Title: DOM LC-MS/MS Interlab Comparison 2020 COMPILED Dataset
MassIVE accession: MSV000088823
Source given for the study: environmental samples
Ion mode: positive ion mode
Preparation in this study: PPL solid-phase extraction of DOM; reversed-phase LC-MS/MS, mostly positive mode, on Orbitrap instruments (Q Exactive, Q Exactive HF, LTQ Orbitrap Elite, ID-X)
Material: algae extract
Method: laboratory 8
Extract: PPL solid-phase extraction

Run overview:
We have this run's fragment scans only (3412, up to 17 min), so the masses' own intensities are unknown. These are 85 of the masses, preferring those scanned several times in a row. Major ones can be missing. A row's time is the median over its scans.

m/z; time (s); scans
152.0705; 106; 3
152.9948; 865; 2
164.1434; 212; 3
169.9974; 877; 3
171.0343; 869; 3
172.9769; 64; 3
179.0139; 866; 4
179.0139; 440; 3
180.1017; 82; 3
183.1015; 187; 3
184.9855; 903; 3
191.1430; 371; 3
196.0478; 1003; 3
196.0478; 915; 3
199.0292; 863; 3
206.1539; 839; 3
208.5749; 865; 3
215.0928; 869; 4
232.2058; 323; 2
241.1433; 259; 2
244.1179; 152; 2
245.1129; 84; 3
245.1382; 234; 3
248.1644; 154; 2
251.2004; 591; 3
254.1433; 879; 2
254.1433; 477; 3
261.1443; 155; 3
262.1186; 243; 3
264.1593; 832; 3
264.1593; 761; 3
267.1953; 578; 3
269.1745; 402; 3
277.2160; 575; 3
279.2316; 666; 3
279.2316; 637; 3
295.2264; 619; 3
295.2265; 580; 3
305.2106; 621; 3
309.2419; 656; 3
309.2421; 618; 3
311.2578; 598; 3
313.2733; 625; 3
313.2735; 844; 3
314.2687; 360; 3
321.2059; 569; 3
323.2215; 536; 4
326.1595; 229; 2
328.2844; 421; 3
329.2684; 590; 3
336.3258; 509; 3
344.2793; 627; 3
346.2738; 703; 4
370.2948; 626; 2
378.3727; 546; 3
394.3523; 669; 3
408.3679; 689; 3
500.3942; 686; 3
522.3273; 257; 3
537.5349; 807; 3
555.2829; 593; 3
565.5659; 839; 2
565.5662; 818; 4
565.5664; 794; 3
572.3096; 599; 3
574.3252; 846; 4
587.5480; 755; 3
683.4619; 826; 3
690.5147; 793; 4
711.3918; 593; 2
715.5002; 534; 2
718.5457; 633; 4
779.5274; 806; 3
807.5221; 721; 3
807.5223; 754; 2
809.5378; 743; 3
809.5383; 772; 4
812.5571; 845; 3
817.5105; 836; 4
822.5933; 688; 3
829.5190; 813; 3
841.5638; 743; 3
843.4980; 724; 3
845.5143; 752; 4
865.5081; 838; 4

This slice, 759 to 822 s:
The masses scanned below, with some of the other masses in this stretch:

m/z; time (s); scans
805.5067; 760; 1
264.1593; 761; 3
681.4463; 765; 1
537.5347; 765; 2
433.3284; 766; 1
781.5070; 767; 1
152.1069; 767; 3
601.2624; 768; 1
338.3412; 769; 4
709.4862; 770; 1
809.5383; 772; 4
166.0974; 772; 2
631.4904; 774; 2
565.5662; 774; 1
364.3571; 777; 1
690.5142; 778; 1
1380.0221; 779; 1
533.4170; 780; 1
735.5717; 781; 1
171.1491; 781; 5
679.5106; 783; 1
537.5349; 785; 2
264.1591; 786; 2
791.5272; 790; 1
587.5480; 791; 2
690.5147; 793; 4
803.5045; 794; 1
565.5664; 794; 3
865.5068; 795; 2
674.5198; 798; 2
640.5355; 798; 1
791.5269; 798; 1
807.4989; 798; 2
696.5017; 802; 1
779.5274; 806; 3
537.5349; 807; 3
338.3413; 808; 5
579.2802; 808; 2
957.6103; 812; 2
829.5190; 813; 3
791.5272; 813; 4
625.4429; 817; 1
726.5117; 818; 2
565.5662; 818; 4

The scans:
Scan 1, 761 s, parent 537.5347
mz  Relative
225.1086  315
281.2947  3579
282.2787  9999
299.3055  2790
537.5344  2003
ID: Assigned ions: 282.2787 C18H36NO+, 281.2947 C18H37N2+. Likely N-[2-(hexadecanoylamino)ethyl]hexadecanamide, CCCCCCCCCCCCCCCC(=O)NCCNC(=O)CCCCCCCCCCCCCCC or a close isomer (C34H68N2O2, [M+H]+). Estimated probability 0.72.

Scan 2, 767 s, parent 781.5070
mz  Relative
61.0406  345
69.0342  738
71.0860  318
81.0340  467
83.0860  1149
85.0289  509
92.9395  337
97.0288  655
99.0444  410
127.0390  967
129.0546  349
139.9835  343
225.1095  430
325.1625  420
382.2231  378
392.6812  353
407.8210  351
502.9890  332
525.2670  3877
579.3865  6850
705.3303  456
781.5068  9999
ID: Low-mass fragments fit 127.0390 C6H7O3+, 97.0288 C5H5O2+, 85.0289 C4H5O2+, 83.0860 C6H11+, 81.0340 C5H5O+.

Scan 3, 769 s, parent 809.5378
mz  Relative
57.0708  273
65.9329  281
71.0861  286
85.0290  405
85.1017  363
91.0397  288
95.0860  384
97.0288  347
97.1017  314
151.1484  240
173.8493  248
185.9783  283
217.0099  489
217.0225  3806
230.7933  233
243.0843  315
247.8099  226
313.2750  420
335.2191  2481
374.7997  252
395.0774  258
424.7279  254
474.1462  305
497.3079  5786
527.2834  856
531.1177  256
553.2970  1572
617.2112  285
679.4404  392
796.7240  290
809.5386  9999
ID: Low-mass fragments fit 97.1017 C7H13+, 97.0288 C5H5O2+, 95.0860 C7H11+, 85.1017 C6H13+.

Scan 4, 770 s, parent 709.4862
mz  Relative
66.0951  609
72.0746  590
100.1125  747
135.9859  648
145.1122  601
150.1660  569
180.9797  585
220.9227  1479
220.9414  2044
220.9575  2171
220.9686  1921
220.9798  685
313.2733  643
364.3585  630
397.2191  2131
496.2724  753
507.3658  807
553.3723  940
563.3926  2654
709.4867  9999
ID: Ion formula probably C38H70NaO10+. Another ion of the same compound would help confirm this.

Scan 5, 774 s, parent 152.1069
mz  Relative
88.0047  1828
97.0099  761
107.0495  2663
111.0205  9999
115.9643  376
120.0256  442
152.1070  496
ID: Precursor loses C2H7N to 107.0495. Ion formula probably C9H14NO+. Much of the strong signal is not assigned to this ion.

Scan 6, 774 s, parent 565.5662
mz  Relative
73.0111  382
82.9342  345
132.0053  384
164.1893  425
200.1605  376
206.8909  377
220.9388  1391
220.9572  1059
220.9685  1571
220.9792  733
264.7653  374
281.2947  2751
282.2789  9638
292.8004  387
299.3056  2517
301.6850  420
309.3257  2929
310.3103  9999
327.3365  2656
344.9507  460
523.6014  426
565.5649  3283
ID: Peaks explained: 327.3365 C20H43N2O+, 310.3103 C20H40NO+, 282.2789 C18H36NO+, 281.2947 C18H37N2+. Likely N-[2-(hexadecanoylamino)ethyl]octadecanamide, CCCCCCCCCCCCCCCCCC(=O)NCCNC(=O)CCCCCCCCCCCCCCC or a close isomer (C36H72N2O2, [M+H]+). Estimated probability 0.71.

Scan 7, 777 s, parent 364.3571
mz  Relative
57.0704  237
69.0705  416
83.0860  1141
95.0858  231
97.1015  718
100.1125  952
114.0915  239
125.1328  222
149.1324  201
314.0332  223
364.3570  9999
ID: Ion formula C24H46NO+; adduct and structure open. Estimated probability 0.98.

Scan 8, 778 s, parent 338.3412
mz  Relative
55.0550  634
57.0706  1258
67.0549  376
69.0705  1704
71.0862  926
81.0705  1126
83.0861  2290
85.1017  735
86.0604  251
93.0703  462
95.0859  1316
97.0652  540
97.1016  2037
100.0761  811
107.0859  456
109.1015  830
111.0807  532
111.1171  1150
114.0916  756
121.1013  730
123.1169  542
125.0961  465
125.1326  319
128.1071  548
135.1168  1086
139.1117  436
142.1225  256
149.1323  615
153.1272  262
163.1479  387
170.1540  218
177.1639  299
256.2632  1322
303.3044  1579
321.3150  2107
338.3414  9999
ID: Precursor loses NH3 to 321.3150, H2O + NH3 to 303.3044. Fragment formulas: 321.3150 C22H41O+, 303.3044 C22H39+, 256.2632 C16H34NO+, 97.1016 C7H13+, 83.0861 C6H11+, 69.0705 C5H9+. C22H44NO+; most likely C22H43NO as [M+H]+. No structure assigned. Estimated probability 0.95. Class: Fatty Acyls.

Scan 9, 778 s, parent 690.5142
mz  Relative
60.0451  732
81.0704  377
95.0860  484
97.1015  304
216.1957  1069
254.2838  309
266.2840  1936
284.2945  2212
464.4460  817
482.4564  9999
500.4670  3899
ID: Likely the lipid HexCer 31:1;O4 (C37H71NO10, [M+H]+). Estimated probability 0.80.

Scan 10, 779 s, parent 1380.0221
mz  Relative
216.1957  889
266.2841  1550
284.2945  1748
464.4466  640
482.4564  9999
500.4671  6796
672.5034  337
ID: Elutes with scan 9, and the two masses fit one molecule, C37H71NO10, as [M+H]+ there and [2M+H]+ here. A weak lead: HexCer 31:1;O4, C37H71NO10, [2M+H]+. Another ion of the same compound would help confirm this. Estimated probability 0.70.

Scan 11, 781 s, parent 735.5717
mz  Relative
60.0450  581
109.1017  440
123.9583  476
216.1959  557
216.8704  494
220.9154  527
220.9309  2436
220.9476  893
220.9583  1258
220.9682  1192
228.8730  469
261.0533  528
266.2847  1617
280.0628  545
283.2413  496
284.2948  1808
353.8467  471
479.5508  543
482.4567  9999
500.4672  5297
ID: Ion formula probably C39H79N2O10+. Another ion of the same compound would help confirm this. Estimated probability 0.73.

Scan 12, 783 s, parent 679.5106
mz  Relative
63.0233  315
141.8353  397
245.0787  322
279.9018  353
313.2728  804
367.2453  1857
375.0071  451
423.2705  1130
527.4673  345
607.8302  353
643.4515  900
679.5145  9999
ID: Ion formula C38H72NaO8+; adduct and structure open. A better scan would help confirm this.

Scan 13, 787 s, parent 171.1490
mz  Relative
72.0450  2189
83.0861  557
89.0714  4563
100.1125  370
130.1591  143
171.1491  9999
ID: C9H19N2O+; most likely C9H18N2O as [M+H]+. No structure assigned. Estimated probability 0.90.
Candidates for C9H18N2O [M+H]+, with the chance of each:
3-Cyclohexyl-1,1-dimethylurea, CN(C)C(=O)NC1CCCCC1 (0.28)
none of these (0.72)

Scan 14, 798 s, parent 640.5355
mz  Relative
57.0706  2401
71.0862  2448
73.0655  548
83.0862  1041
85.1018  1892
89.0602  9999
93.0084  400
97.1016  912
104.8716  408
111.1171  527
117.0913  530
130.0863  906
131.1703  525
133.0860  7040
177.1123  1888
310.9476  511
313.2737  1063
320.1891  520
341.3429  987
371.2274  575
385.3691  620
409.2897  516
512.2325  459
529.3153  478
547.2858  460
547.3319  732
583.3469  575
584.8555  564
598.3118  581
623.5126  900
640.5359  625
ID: Fragment formulas: 71.0862 C5H11+, 57.0706 C4H9+. C34H74NO9+; most likely C34H70O9 as [M+NH4]+. No structure assigned. Estimated probability 0.97. Class: Organooxygen compounds.

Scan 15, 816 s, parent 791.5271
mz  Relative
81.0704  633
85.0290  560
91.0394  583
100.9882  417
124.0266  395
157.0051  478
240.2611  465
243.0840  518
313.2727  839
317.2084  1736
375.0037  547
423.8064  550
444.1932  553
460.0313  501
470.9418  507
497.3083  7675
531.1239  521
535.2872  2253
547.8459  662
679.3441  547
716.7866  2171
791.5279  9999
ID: Low-mass fragments fit 91.0394 C3H7O3+, 85.0290 C4H5O2+, 81.0704 C6H9+.

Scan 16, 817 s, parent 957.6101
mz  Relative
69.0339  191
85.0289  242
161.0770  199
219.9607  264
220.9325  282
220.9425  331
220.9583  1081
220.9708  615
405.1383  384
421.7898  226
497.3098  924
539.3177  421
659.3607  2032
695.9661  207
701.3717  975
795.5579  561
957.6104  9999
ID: Precursor loses C6H10O5 to 795.5579. Low-mass fragments fit 85.0289 C4H5O2+, 69.0339 C4H5O+.

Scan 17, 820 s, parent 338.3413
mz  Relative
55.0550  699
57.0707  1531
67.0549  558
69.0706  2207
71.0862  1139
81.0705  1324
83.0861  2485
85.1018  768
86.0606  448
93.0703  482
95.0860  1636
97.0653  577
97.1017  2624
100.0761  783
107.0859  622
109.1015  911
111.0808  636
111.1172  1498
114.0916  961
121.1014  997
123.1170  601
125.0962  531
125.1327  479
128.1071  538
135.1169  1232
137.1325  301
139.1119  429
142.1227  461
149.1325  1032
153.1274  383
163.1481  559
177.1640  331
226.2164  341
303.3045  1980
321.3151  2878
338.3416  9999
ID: Precursor loses NH3 to 321.3151, H2O + NH3 to 303.3045. C22H44NO+; most likely C22H43NO as [M+H]+. No structure assigned. Estimated probability 0.96. Class: Fatty Acyls.

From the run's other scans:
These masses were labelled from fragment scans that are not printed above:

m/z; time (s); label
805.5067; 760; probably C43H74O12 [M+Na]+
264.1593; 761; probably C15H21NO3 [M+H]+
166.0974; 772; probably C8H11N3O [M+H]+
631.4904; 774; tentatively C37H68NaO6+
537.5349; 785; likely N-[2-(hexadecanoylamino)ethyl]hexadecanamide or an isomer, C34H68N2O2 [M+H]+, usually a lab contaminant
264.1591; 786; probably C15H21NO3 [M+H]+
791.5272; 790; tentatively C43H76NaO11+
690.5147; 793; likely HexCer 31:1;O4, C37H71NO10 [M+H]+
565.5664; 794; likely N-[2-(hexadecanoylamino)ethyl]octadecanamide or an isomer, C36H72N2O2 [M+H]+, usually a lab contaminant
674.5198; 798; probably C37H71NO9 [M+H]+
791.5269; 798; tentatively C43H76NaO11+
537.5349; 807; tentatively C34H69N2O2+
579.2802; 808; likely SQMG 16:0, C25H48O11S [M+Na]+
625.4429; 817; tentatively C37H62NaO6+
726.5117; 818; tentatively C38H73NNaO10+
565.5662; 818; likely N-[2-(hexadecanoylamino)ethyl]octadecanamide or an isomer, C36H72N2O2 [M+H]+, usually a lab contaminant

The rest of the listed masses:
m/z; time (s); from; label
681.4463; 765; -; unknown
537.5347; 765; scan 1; likely N-[2-(hexadecanoylamino)ethyl]hexadecanamide or an isomer, C34H68N2O2 [M+H]+, usually a lab contaminant
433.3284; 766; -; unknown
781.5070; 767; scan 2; unknown
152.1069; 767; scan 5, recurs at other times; tentatively C9H14NO+ (the spectrum may be mixed) (perhaps background, or a peak's tail)
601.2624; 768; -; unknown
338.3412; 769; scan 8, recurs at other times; probably C22H43NO [M+H]+ (perhaps background, or a peak's tail)
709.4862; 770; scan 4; tentatively C38H70NaO10+
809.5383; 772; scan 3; unknown
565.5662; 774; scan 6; likely N-[2-(hexadecanoylamino)ethyl]octadecanamide or an isomer, C36H72N2O2 [M+H]+, usually a lab contaminant
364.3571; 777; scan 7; C24H46NO+
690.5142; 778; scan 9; likely HexCer 31:1;O4, C37H71NO10 [M+H]+
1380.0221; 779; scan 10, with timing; probably [2M+H]+ of the molecule that gives 690.5142 (likely HexCer 31:1;O4)
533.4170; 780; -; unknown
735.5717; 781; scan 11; tentatively C39H79N2O10+
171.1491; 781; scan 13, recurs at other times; probably C9H18N2O [M+H]+ (perhaps background, or a peak's tail)
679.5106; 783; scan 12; probably C38H72NaO8+
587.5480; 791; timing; probably [M+Na]+ of the molecule that gives 565.5664 (likely N-[2-(hexadecanoylamino)ethyl]octadecanamide or an isomer), usually a lab contaminant
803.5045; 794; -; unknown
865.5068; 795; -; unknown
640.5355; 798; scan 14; probably C34H70O9 [M+NH4]+
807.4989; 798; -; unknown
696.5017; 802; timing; probably [M+Na]+ of the molecule that gives 674.5198 (C37H71NO9)
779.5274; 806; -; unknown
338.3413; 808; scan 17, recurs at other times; probably C22H43NO [M+H]+ (perhaps background, or a peak's tail)
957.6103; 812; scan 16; unknown
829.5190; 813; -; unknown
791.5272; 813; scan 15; unknown

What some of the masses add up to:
- At 778 s, 2 masses probably come from one molecule, likely HexCer 31:1;O4 (C37H71NO10): 690.5142 [M+H]+ and 1380.0221 [2M+H]+.
- At 794 s, 2 masses probably come from one molecule, likely N-[2-(hexadecanoylamino)ethyl]octadecanamide or an isomer (C36H72N2O2), usually a lab contaminant: 565.5664 [M+H]+ and 587.5480 [M+Na]+.
- At 798 s, 2 masses probably come from one molecule, C37H71NO9: 674.5198 [M+H]+ and 696.5017 [M+Na]+.